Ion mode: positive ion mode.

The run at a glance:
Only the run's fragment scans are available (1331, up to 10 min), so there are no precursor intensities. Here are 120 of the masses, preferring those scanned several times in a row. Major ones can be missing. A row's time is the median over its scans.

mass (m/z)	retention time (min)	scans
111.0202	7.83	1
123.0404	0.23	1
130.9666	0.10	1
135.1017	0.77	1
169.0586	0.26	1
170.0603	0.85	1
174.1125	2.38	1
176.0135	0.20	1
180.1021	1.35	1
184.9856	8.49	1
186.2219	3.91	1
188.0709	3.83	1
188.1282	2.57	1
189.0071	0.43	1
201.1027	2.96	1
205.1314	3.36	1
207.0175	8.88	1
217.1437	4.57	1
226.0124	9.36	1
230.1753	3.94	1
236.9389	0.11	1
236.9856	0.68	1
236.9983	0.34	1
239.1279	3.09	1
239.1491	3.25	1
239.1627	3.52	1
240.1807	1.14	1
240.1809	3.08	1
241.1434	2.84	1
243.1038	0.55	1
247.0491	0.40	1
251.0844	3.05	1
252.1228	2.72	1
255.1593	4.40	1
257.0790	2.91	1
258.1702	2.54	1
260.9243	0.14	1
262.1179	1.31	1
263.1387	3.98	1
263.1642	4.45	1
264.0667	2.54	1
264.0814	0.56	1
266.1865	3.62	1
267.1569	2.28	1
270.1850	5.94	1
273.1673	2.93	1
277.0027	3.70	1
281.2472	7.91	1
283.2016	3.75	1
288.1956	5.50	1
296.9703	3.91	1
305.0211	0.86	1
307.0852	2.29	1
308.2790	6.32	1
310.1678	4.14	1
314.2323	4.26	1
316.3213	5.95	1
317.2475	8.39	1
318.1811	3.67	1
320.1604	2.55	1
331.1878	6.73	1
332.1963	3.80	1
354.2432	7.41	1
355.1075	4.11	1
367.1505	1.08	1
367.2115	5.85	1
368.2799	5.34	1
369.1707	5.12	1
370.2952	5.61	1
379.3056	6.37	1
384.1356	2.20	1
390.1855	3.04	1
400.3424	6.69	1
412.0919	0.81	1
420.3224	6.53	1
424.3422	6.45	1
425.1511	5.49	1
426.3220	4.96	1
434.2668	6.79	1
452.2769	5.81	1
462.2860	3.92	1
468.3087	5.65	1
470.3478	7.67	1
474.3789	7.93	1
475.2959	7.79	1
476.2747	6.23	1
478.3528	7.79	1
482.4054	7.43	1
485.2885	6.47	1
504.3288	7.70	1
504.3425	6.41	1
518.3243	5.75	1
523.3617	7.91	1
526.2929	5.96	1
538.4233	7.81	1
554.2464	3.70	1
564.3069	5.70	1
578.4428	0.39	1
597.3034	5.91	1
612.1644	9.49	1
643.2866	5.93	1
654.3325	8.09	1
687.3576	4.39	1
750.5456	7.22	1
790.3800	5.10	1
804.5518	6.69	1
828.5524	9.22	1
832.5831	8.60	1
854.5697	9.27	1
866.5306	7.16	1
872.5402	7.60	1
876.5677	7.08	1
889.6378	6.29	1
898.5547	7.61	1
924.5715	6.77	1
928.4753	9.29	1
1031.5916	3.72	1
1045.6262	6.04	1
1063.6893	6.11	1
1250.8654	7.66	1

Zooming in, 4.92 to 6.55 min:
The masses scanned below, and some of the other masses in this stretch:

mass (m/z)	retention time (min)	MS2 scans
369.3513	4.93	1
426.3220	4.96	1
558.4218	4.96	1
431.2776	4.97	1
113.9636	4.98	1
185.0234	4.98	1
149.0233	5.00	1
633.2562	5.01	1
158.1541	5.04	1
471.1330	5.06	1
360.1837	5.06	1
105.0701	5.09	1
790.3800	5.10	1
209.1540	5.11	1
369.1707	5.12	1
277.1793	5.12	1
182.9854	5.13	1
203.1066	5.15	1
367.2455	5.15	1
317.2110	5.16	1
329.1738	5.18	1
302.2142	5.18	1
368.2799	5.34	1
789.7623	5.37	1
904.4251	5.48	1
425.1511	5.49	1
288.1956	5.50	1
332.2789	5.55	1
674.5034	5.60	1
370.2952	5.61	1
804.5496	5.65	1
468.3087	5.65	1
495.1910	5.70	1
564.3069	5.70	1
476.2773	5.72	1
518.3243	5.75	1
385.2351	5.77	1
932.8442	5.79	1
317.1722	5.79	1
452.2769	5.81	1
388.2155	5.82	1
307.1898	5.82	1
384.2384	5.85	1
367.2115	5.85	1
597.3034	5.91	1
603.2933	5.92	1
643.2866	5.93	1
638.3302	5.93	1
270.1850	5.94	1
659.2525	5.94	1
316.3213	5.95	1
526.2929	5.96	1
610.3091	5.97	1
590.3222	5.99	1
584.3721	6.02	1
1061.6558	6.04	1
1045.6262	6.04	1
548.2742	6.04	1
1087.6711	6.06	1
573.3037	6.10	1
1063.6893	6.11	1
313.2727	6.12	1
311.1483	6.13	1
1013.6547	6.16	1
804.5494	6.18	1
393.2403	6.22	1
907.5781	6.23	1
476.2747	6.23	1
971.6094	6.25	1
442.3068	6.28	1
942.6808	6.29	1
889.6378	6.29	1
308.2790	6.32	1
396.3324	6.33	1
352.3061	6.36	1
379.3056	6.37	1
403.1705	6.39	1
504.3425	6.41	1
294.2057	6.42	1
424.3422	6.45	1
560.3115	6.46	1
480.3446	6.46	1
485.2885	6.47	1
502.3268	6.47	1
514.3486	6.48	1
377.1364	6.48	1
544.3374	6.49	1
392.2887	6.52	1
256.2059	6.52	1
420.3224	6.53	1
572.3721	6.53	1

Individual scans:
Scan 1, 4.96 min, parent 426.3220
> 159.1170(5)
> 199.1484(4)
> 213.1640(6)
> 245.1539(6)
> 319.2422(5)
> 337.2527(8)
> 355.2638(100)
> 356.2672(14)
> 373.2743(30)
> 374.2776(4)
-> C24H40O5, seen as [M+NH4]+. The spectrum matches cholic acid, CC(CCC(=O)O)C1CCC2C3C(O)CC4CC(O)CCC4(C)C3CC(O)C12C (MSI level 2). Compound class: Lipids and lipid-like molecules / Steroids and steroid derivatives.
Assigned peaks: 159.1170: C12H15+; 199.1484: C15H19+; 213.1640: C16H21+; 337.2527: C24H33O+; 355.2638: C24H35O2+; 373.2743: C24H37O3+ loss of 2 H2O + NH3

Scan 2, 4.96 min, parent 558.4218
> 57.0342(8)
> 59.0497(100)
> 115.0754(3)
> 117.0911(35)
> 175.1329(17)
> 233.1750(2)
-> [M+NH4]+ of C27H56O10, probably PPG (9), CC(O)COC(C)COC(C)COC(C)COC(C)COC(C)COC(C)COC(C)COC(C)CO. Likely class: Organooxygen compounds.
Assigned peaks: 57.0342: C3H5O+; 59.0497: C3H7O+; 117.0911: C6H13O2+; 175.1329: C9H19O3+
Chance of each structure for C27H56O10 [M+NH4]+: 0.78 PPG (9), CC(O)COC(C)COC(C)COC(C)COC(C)COC(C)COC(C)COC(C)COC(C)CO; 0.22 something else

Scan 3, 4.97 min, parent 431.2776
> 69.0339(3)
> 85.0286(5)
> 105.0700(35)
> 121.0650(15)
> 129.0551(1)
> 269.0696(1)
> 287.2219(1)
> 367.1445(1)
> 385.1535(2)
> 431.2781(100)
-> Elutes with scan 1, and together they fit one molecule, C24H40O5, as [M+NH4]+ there and [M+Na]+ here. Tentatively cholic acid, CC(CCC(=O)O)C1CCC2C3C(O)CC4CC(O)CCC4(C)C3CC(O)C12C or a related isomer (C24H40O5, [M+Na]+). A better scan would help confirm this.
Assigned peaks: 69.0339: C4H5O+; 85.0286: C4H5O2+; 105.0700: C8H9+; 121.0650: C8H9O+; 431.2781: C24H40NaO5+ precursor
Chance of each structure for C24H40O5 [M+Na]+: 0.09 cholic acid, CC(CCC(=O)O)C1CCC2C3C(O)CC4CC(O)CCC4(C)C3CC(O)C12C; 0.07 Muricholic acid, CC(CCC(=O)O)C1CCC2C3C(O)C(O)C4CC(O)CCC4(C)C3CCC12C; 0.06 6a,12a-Dihydroxylithocholic acid, CC(CCC(=O)O)C1CCC2C3CC(O)C4CC(O)CCC4(C)C3CC(O)C12C; 0.05 3alpha,11beta,12beta-Trihydroxy-5beta-cholan-24-oic Acid, CC(CCC(=O)O)C1CCC2C3CCC4CC(O)CCC4(C)C3C(O)C(O)C12C; 0.04 1,3,12-Trihydroxycholan-24-oic acid, CC(CCC(=O)O)C1CCC2C3CCC4CC(O)CC(O)C4(C)C3CC(O)C12C; 0.69 something else

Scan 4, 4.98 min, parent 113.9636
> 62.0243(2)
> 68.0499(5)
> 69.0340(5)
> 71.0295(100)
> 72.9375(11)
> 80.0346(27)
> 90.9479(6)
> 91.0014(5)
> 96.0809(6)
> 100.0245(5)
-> Probably not a sample metabolite as such: iron adduct ion, FeC2H4NO+. A better scan would help confirm this.

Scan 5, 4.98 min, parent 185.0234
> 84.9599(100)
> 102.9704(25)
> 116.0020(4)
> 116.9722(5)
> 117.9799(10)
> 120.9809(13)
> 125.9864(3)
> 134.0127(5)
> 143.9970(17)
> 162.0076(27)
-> Probably not a sample metabolite as such: calcium adduct ion, CaC5H9N2O3+.

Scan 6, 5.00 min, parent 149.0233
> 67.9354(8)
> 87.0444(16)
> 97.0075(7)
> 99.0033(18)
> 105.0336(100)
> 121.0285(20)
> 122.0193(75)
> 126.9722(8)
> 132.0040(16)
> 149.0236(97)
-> Ion formula C8H5O3+; adduct and structure open. A better scan would help confirm this.

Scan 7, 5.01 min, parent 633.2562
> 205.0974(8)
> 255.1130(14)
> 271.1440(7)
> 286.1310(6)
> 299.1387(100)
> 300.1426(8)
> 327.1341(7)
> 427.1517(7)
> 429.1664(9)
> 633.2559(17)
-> Best ion formula, uncertain: C33H37N4O9+.
Assigned peaks: 205.0974: C11H13N2O2+; 255.1130: C15H15N2O2+; 271.1440: C16H19N2O2+; 299.1387: C17H19N2O3+; 327.1341: C18H19N2O4+; 427.1517: C22H23N2O7+; 429.1664: C22H25N2O7+; 633.2559: C33H37N4O9+ precursor

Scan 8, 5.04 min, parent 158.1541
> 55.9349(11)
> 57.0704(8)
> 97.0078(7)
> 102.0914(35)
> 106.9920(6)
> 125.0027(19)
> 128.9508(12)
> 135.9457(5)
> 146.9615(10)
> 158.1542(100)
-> Ion C9H20NO+, likely [M+H]+ of C9H19NO; structure open.

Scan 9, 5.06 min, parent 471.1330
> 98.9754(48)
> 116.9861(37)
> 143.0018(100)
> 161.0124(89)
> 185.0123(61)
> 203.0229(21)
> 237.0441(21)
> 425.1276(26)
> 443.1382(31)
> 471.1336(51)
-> Precursor loses CO to 443.1382, CH2O2 to 425.1276.

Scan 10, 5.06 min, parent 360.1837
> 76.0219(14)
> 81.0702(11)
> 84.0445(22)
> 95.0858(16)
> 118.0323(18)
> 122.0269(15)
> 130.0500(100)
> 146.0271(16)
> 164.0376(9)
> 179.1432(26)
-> Ion C17H30NO5S+, likely [M+H]+ of C17H29NO5S; structure open. Likely class: Carboxylic acids and derivatives.
Assigned peaks: 76.0219: C2H6NS+; 81.0702: C6H9+; 84.0445: C4H6NO+; 95.0858: C7H11+; 118.0323: C4H8NOS+; 122.0269: C3H8NO2S+; 130.0500: C5H8NO3+; 146.0271: C5H8NO2S+; 164.0376: C5H10NO3S+ loss of C12H20O2; 179.1432: C12H19O+ loss of C5H11NO4S
Chance of each structure for C17H29NO5S [M+H]+: 0.10 CCCCCCCC=CC(CC(=O)O)SCC(NC(C)=O)C(=O)O (in silico); 0.03 CCCCCCCCC1OC(=O)CC1SCC(NC(C)=O)C(=O)O (in silico); 0.87 something else

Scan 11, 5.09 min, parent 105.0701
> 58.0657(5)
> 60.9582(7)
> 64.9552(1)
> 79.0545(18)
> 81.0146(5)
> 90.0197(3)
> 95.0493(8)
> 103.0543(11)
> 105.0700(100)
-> Ion formula C8H9+; adduct and structure open.

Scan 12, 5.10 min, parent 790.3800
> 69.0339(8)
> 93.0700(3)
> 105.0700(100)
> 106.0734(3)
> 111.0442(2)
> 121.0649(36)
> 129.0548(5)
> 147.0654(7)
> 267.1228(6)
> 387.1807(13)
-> Ion C44H56NO12+, likely [2M+NH4]+ of C22H26O6; structure open. Another ion of the same compound would help confirm this.
Assigned peaks: 69.0339: C4H5O+; 105.0700: C8H9+; 121.0649: C8H9O+; 129.0548: C6H9O3+; 147.0654: C6H11O4+; 267.1228: C14H19O5+; 387.1807: C22H27O6+

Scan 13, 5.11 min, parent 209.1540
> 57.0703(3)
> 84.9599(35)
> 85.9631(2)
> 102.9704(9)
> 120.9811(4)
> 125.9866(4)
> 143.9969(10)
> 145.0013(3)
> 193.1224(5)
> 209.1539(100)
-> Best ion formula, uncertain: C13H21O2+. Another ion of the same compound would help confirm this.

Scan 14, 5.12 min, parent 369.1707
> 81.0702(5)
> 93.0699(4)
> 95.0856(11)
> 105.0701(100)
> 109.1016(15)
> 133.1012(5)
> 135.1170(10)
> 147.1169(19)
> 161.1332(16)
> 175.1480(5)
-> Comes out with scan 12, and the two masses fit one molecule, C22H26O6, as [2M+NH4]+ there and [M+H-H2O]+ here. So this ion is probably C22H25O5+.
Assigned peaks: 81.0702: C6H9+; 93.0699: C7H9+; 95.0856: C7H11+; 105.0701: C8H9+; 109.1016: C8H13+; 133.1012: C10H13+; 135.1170: C10H15+; 147.1169: C11H15+; 161.1332: C12H17+; 175.1480: C13H19+ loss of C9H6O5
Chance of each structure for C22H24O5 [M+H]+: 0.07 Cc1ccc(C2OCC3OC4COC(c5ccc(C)cc5)OC4C3O2)cc1 (in silico); 0.06 Cc1ccc(COC2COC3C(OC(=O)c4ccc(C)cc4)COC23)cc1; 0.03 Cc1ccc(C2OCC3OCC4OC(c5ccc(C)cc5)OC4C3O2)cc1 (in silico); 0.84 something else

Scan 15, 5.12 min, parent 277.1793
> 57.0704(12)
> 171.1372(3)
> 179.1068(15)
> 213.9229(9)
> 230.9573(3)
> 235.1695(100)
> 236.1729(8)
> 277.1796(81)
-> Best ion formula, uncertain: C17H25O3+. A better scan would help confirm this.
Assigned peaks: 57.0704: C4H9+; 179.1068: C11H15O2+ loss of C6H10O; 235.1695: C15H23O2+ loss of C2H2O; 277.1796: C17H25O3+ precursor
Chance of each structure for C17H24O3 [M+H]+: 0.25 shogaol, CCCCCC=CC(=O)CCc1ccc(O)c(OC)c1; 0.75 something else

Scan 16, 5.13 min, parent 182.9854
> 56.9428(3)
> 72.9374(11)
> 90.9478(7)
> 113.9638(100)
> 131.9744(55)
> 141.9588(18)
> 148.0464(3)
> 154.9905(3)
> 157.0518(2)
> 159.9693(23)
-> Reads as inorganic or metal-containing ion.

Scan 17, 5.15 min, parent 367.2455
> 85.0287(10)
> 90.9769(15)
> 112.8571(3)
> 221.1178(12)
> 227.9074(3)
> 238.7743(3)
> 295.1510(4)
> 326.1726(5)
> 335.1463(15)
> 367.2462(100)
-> Best ion formula, uncertain: C19H36NaO5+. Another ion of the same compound would help confirm this.

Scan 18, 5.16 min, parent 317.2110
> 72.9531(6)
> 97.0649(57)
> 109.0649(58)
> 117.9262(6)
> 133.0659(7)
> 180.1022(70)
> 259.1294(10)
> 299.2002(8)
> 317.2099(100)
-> Ion C20H29O3+, likely [M+H]+ of C20H28O3; structure open. Likely class: Steroids and steroid derivatives.
Assigned peaks: 97.0649: C6H9O+; 109.0649: C7H9O+; 133.0659: C9H9O+ loss of C11H20O2; 299.2002: C20H27O2+ loss of H2O; 317.2099: C20H29O3+ precursor
Chance of each structure for C20H28O3 [M+H]+: 0.16 CC12CCC(=O)C=C1CCC1C2CCC2(C)C(C(=O)O)CCC12; 0.11 CC(=O)C1CCC2C3CCC4=CC(=O)CCC4(C)C3CCC12O; 0.10 CC1OC(=O)CC2C3CCC4=CC(=O)CCC4(C)C3CCC12C; 0.09 CC12CCC(=O)C=C1CCC1C2CCC2(C)C(O)=C(O)CCC12; 0.06 Testosterone formate, CC12CCC(=O)C=C1CCC1C2CCC2(C)C(OC=O)CCC12; 0.48 something else

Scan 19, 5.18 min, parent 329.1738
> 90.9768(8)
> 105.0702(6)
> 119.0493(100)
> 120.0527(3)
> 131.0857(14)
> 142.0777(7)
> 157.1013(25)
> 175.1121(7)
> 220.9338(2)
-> Best ion formula, uncertain: C20H25O4+.
Assigned peaks: 105.0702: C8H9+; 119.0493: C8H7O+; 131.0857: C10H11+ loss of C10H14O4; 157.1013: C12H13+ loss of C8H12O4; 175.1121: C12H15O+ loss of C8H10O3

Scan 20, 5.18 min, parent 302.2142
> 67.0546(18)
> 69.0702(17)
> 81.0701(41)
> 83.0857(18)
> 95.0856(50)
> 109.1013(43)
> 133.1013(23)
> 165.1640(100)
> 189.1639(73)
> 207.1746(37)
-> Best ion formula, uncertain: C16H32NO2S+.
Assigned peaks: 67.0546: C5H7+; 69.0702: C5H9+; 81.0701: C6H9+; 83.0857: C6H11+; 95.0856: C7H11+; 109.1013: C8H13+ loss of C8H19NO2S; 133.1013: C10H13+; 165.1640: C12H21+ loss of C4H11NO2S; 189.1639: C14H21+; 207.1746: C14H23O+

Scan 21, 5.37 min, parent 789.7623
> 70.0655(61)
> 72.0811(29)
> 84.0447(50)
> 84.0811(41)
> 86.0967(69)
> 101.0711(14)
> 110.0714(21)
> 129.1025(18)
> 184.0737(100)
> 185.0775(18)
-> Fragments with one fitting formula: 129.1025 C6H13N2O+, 110.0714 C5H8N3+, 101.0711 C4H9N2O+, 86.0967 C5H12N+, 84.0811 C5H10N+, 84.0447 C4H6NO+, 72.0811 C4H10N+, 70.0655 C4H8N+. Possible markers: 110.0714 (histidine immonium), 84.0811 (lysine or pipecolate immonium), 84.0447 (glutamate or glutamine fragment).

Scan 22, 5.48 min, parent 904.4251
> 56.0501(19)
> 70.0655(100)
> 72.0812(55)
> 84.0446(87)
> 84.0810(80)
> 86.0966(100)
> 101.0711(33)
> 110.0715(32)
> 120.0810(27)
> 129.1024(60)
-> Fragments with one fitting formula: 129.1024 C6H13N2O+, 120.0810 C8H10N+, 110.0715 C5H8N3+, 101.0711 C4H9N2O+, 86.0966 C5H12N+, 84.0810 C5H10N+, 84.0446 C4H6NO+, 72.0812 C4H10N+, 70.0655 C4H8N+, 56.0501 C3H6N+. Possible markers: 120.0810 (phenylalanine immonium), 110.0715 (histidine immonium), 86.0966 (leucine or isoleucine immonium).

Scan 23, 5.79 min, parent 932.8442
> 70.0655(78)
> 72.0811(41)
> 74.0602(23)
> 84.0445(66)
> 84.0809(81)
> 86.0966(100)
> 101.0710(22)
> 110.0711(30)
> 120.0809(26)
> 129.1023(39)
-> Fragments with one fitting formula: 129.1023 C6H13N2O+, 120.0809 C8H10N+, 110.0711 C5H8N3+, 101.0710 C4H9N2O+, 86.0966 C5H12N+, 84.0809 C5H10N+, 84.0445 C4H6NO+, 74.0602 C3H8NO+, 72.0811 C4H10N+, 70.0655 C4H8N+. Possible markers: 120.0809 (phenylalanine immonium), 110.0711 (histidine immonium), 86.0966 (leucine or isoleucine immonium).

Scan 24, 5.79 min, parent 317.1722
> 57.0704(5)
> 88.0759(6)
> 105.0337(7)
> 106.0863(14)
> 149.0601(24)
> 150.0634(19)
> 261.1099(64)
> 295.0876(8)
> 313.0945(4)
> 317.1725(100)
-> Best ion formula, uncertain: C17H26NaO4+. Likely class: Benzene and substituted derivatives.
Assigned peaks: 57.0704: C4H9+; 105.0337: C7H5O+; 149.0601: C9H9O2+ loss of C8H17NaO2; 261.1099: C13H18NaO4+ loss of C4H8; 317.1725: C17H26NaO4+ precursor

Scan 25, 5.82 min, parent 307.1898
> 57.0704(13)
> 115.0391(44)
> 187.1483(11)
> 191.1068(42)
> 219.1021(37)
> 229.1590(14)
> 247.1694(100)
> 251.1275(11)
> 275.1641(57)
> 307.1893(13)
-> Ion formula C18H27O4+; adduct and structure open.
Assigned peaks: 57.0704: C4H9+; 115.0391: C5H7O3+ loss of C13H20O; 187.1483: C14H19+ loss of C4H8O4; 191.1068: C12H15O2+ loss of C6H12O2; 219.1021: C13H15O3+ loss of C5H12O; 229.1590: C16H21O+ loss of C2H6O3; 247.1694: C16H23O2+ loss of C2H4O2; 251.1275: C14H19O4+ loss of C4H8; 275.1641: C17H23O3+ loss of CH4O; 307.1893: C18H27O4+ precursor

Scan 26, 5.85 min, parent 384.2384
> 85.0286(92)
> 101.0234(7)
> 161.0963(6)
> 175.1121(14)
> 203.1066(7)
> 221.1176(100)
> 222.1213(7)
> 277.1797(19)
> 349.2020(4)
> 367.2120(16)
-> Best ion formula, uncertain: C20H34NO6+.
Assigned peaks: 85.0286: C4H5O2+; 101.0234: C4H5O3+; 161.0963: C11H13O+; 175.1121: C12H15O+; 203.1066: C13H15O2+; 221.1176: C13H17O3+ loss of C7H17NO3; 277.1797: C17H25O3+ loss of C3H9NO3; 349.2020: C20H29O5+ loss of H2O + NH3; 367.2120: C20H31O6+ loss of NH3

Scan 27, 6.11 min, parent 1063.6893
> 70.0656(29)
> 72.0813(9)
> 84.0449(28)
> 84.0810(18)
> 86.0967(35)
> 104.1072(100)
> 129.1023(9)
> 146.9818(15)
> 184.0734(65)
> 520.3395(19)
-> Fragments with one fitting formula: 129.1023 C6H13N2O+, 104.1072 C5H14NO+, 86.0967 C5H12N+, 84.0810 C5H10N+, 84.0449 C4H6NO+, 72.0813 C4H10N+, 70.0656 C4H8N+. Possible markers: 104.1072 (choline), 84.0810 (lysine or pipecolate immonium), 84.0449 (glutamate or glutamine fragment).

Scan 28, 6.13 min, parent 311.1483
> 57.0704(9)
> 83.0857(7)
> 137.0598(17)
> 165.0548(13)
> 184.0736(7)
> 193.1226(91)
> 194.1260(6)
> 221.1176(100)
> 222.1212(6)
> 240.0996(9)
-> Formula candidates: C16H23O6+ 0.80. If right, neutral C16H22O6, [M+H]+. Under C16H23O6+: assigned product ions: 221.1176 C13H17O3+, 193.1226 C12H17O2+, 165.0548 C9H9O3+, 137.0598 C8H9O2+, 83.0857 C6H11+, 57.0704 C4H9+.

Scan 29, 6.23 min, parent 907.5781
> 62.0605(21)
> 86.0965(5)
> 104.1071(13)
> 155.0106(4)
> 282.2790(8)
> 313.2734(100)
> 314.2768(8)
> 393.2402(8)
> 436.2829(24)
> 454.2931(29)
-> Ion formula C42H89N2O14P2+; adduct and structure open. Likely class: Glycerophospholipids.
Assigned peaks: 62.0605: C2H8NO+; 86.0965: C5H12N+; 104.1071: C5H14NO+; 155.0106: C3H8O5P+; 282.2790: C18H36NO+; 313.2734: C19H37O3+; 436.2829: C21H43NO6P+; 454.2931: C21H45NO7P+

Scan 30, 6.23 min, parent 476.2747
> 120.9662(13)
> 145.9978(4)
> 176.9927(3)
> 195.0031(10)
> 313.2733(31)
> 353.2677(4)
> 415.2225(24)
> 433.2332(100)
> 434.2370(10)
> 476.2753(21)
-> LPE 16:0, C21H44NO7P, [M+Na]+ (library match). Belongs to lysophosphatidylethanolamine.
Assigned peaks: 145.9978: C2H6NNaO3P+; 176.9927: C3H7NaO5P+; 195.0031: C3H9NaO6P+; 313.2733: C19H37O3+ loss of C2H7NNaO4P; 353.2677: C19H38NaO4+ loss of C2H6NO3P; 415.2225: C19H37NaO6P+ loss of C2H7NO; 433.2332: C19H39NaO7P+ loss of C2H5N; 476.2753: C21H44NNaO7P+ precursor

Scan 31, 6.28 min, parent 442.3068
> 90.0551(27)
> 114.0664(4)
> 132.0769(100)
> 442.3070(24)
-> Best ion formula, uncertain: C26H40N3O3+. Likely class: Carboxylic acids and derivatives.
Assigned peaks: 90.0551: C3H8NO2+; 132.0769: C4H10N3O2+; 442.3070: C26H40N3O3+ precursor

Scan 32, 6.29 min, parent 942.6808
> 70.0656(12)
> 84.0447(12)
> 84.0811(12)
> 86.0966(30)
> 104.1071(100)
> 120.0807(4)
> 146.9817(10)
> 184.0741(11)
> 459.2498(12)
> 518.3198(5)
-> Fragments with one fitting formula: 104.1071 C5H14NO+, 86.0966 C5H12N+, 84.0811 C5H10N+, 84.0447 C4H6NO+, 70.0656 C4H8N+. Possible markers: 104.1071 (choline).

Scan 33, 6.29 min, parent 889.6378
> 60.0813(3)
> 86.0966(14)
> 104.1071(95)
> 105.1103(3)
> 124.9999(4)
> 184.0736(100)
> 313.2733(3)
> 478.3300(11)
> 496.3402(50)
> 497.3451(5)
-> Fragments with one fitting formula: 104.1071 C5H14NO+, 86.0966 C5H12N+. Possible markers: 104.1071 (choline).

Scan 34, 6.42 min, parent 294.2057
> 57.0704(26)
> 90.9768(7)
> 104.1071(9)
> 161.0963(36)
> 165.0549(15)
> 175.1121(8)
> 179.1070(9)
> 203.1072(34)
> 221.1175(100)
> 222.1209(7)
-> Ion formula C17H28NO3+; adduct and structure open. Likely class: Benzene and substituted derivatives.
Assigned peaks: 57.0704: C4H9+; 104.1071: C5H14NO+ loss of C12H14O2; 161.0963: C11H13O+ loss of C6H15NO2; 165.0549: C9H9O3+ loss of C8H19N; 175.1121: C12H15O+ loss of C5H13NO2; 179.1070: C11H15O2+ loss of C6H13NO; 221.1175: C13H17O3+ loss of C4H11N

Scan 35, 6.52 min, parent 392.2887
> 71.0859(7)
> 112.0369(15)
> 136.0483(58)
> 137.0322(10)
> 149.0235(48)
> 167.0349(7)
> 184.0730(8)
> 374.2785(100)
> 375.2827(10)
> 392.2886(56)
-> Ion C20H39N3NaO3+, likely [M+Na]+ of C20H39N3O3; structure open.
Assigned peaks: 71.0859: C5H11+; 112.0369: C3H7NNaO2+; 136.0483: C4H7N3NaO+; 137.0322: C4H6N2NaO2+; 149.0235: C8H5O3+; 374.2785: C20H37N3NaO2+ loss of H2O; 392.2886: C20H39N3NaO3+ precursor

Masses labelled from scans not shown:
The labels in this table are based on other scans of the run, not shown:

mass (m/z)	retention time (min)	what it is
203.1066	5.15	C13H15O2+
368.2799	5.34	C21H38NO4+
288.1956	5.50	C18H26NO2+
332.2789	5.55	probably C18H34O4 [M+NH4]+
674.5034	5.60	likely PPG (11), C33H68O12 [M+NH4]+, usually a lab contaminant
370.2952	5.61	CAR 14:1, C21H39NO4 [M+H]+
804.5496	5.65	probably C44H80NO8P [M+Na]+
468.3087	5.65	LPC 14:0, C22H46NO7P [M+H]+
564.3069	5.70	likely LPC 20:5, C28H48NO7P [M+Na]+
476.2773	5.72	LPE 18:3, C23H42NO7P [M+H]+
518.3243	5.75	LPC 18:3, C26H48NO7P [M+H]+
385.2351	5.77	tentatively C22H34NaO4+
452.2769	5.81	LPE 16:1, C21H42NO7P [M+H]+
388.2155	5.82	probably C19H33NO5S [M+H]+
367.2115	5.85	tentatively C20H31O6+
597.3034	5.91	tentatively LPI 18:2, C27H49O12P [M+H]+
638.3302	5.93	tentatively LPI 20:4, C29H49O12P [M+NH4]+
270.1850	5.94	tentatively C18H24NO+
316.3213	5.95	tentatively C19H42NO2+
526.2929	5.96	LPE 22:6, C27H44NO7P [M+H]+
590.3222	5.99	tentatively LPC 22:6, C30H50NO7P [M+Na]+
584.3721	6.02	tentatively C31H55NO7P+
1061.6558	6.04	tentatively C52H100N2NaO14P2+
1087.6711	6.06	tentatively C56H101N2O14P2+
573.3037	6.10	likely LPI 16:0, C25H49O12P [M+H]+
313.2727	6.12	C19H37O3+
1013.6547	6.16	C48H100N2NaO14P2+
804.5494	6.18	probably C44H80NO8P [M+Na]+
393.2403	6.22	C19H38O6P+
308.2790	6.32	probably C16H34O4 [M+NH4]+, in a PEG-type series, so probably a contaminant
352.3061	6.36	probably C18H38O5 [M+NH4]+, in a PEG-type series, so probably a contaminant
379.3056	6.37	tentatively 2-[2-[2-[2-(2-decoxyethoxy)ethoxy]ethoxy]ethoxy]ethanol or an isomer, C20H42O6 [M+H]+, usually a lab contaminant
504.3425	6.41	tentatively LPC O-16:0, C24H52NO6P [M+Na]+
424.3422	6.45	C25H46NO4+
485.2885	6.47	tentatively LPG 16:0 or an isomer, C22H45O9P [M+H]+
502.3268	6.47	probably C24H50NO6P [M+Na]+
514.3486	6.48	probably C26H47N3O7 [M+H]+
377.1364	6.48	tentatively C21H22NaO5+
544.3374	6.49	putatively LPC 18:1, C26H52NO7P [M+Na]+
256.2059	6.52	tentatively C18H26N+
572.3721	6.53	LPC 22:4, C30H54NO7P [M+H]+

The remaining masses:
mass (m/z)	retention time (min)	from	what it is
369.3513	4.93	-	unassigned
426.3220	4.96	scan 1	putatively cholic acid, C24H40O5 [M+NH4]+
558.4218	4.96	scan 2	likely PPG (9), C27H56O10 [M+NH4]+, usually a lab contaminant
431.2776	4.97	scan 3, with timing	probably [M+Na]+ of the molecule that gives 426.3220 (putatively cholic acid)
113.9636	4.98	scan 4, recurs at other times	probably an iron adduct ion (perhaps background, or a peak's tail)
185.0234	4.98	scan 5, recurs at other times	probably a calcium adduct ion (perhaps background, or a peak's tail)
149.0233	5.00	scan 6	probably C8H5O3+
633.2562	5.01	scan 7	tentatively C33H37N4O9+
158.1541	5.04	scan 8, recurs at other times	probably C9H19NO [M+H]+ (perhaps background, or a peak's tail)
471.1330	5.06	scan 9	unassigned
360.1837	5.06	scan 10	probably C17H29NO5S [M+H]+
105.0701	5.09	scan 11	probably C8H9+
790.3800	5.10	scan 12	probably C22H26O6 [2M+NH4]+
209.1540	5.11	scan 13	tentatively C13H21O2+
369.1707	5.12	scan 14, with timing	probably [M+H-H2O]+ of the molecule that gives 790.3800 (C22H26O6)
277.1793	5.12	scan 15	tentatively C17H25O3+
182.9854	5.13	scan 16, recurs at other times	probably an inorganic or metal-containing ion (perhaps background, or a peak's tail)
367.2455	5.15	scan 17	tentatively C19H36NaO5+
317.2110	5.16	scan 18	probably C20H28O3 [M+H]+
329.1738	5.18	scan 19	tentatively C20H25O4+
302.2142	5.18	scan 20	tentatively C16H32NO2S+
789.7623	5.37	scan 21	unassigned
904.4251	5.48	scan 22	unassigned
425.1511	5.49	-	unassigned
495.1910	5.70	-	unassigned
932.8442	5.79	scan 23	unassigned
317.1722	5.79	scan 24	tentatively C17H26NaO4+
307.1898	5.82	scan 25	C18H27O4+
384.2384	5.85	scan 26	tentatively C20H34NO6+
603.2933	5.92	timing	probably [M+H-H2O]+ of the molecule that gives 638.3302 (tentatively LPI 20:4)
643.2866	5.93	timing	probably [M+Na]+ of the molecule that gives 638.3302 (tentatively LPI 20:4)
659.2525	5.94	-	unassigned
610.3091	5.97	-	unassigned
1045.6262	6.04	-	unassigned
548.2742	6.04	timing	probably [M+Na]+ of the molecule that gives 526.2929 (LPE 22:6)
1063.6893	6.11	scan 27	unassigned
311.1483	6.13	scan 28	unassigned
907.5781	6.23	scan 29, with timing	probably [2M+H]+ of the molecule that gives 476.2747 (putatively LPE 16:0)
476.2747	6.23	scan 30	putatively LPE 16:0, C21H44NO7P [M+Na]+
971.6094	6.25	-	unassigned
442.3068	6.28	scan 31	tentatively C26H40N3O3+
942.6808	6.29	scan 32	unassigned
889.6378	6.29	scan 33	unassigned
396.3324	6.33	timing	probably [M+NH4]+ of the molecule that gives 379.3056 (C20H42O6), usually a lab contaminant
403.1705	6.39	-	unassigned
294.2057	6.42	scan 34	C17H28NO3+
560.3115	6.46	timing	probably [M+K]+ of the molecule that gives 544.3374 (putatively LPC 18:1)
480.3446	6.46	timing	probably [M+H]+ of the molecule that gives 502.3268 (C24H50NO6P)
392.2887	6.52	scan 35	probably C20H39N3O3 [M+Na]+
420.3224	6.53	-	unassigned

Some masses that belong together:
- At 4.96 min, 2 masses probably come from one molecule, putatively cholic acid (C24H40O5): 426.3220 [M+NH4]+ and 431.2776 [M+Na]+.
- At 5.10 min, 2 masses probably come from one molecule, C22H26O6: 790.3800 [2M+NH4]+ and 369.1707 [M+H-H2O]+.
- At 5.93 min, 3 masses probably come from one molecule, tentatively LPI 20:4 (C29H49O12P): 638.3302 [M+NH4]+, 643.2866 [M+Na]+ and 603.2933 [M+H-H2O]+.
- At 5.96 min, 2 masses probably come from one molecule, LPE 22:6 (C27H44NO7P): 526.2929 [M+H]+ and 548.2742 [M+Na]+.
- At 6.23 min, 2 masses probably come from one molecule, putatively LPE 16:0 (C21H44NO7P): 476.2747 [M+Na]+ and 907.5781 [2M+H]+.
- At 6.37 min, 2 masses probably come from one molecule, tentatively 2-[2-[2-[2-(2-decoxyethoxy)ethoxy]ethoxy]ethoxy]ethanol or an isomer (C20H42O6), usually a lab contaminant: 379.3056 [M+H]+ and 396.3324 [M+NH4]+.
- At 6.47 min, 2 masses probably come from one molecule, C24H50NO6P: 502.3268 [M+Na]+ and 480.3446 [M+H]+.
- At 6.49 min, 2 masses probably come from one molecule, putatively LPC 18:1 (C26H52NO7P): 544.3374 [M+Na]+ and 560.3115 [M+K]+.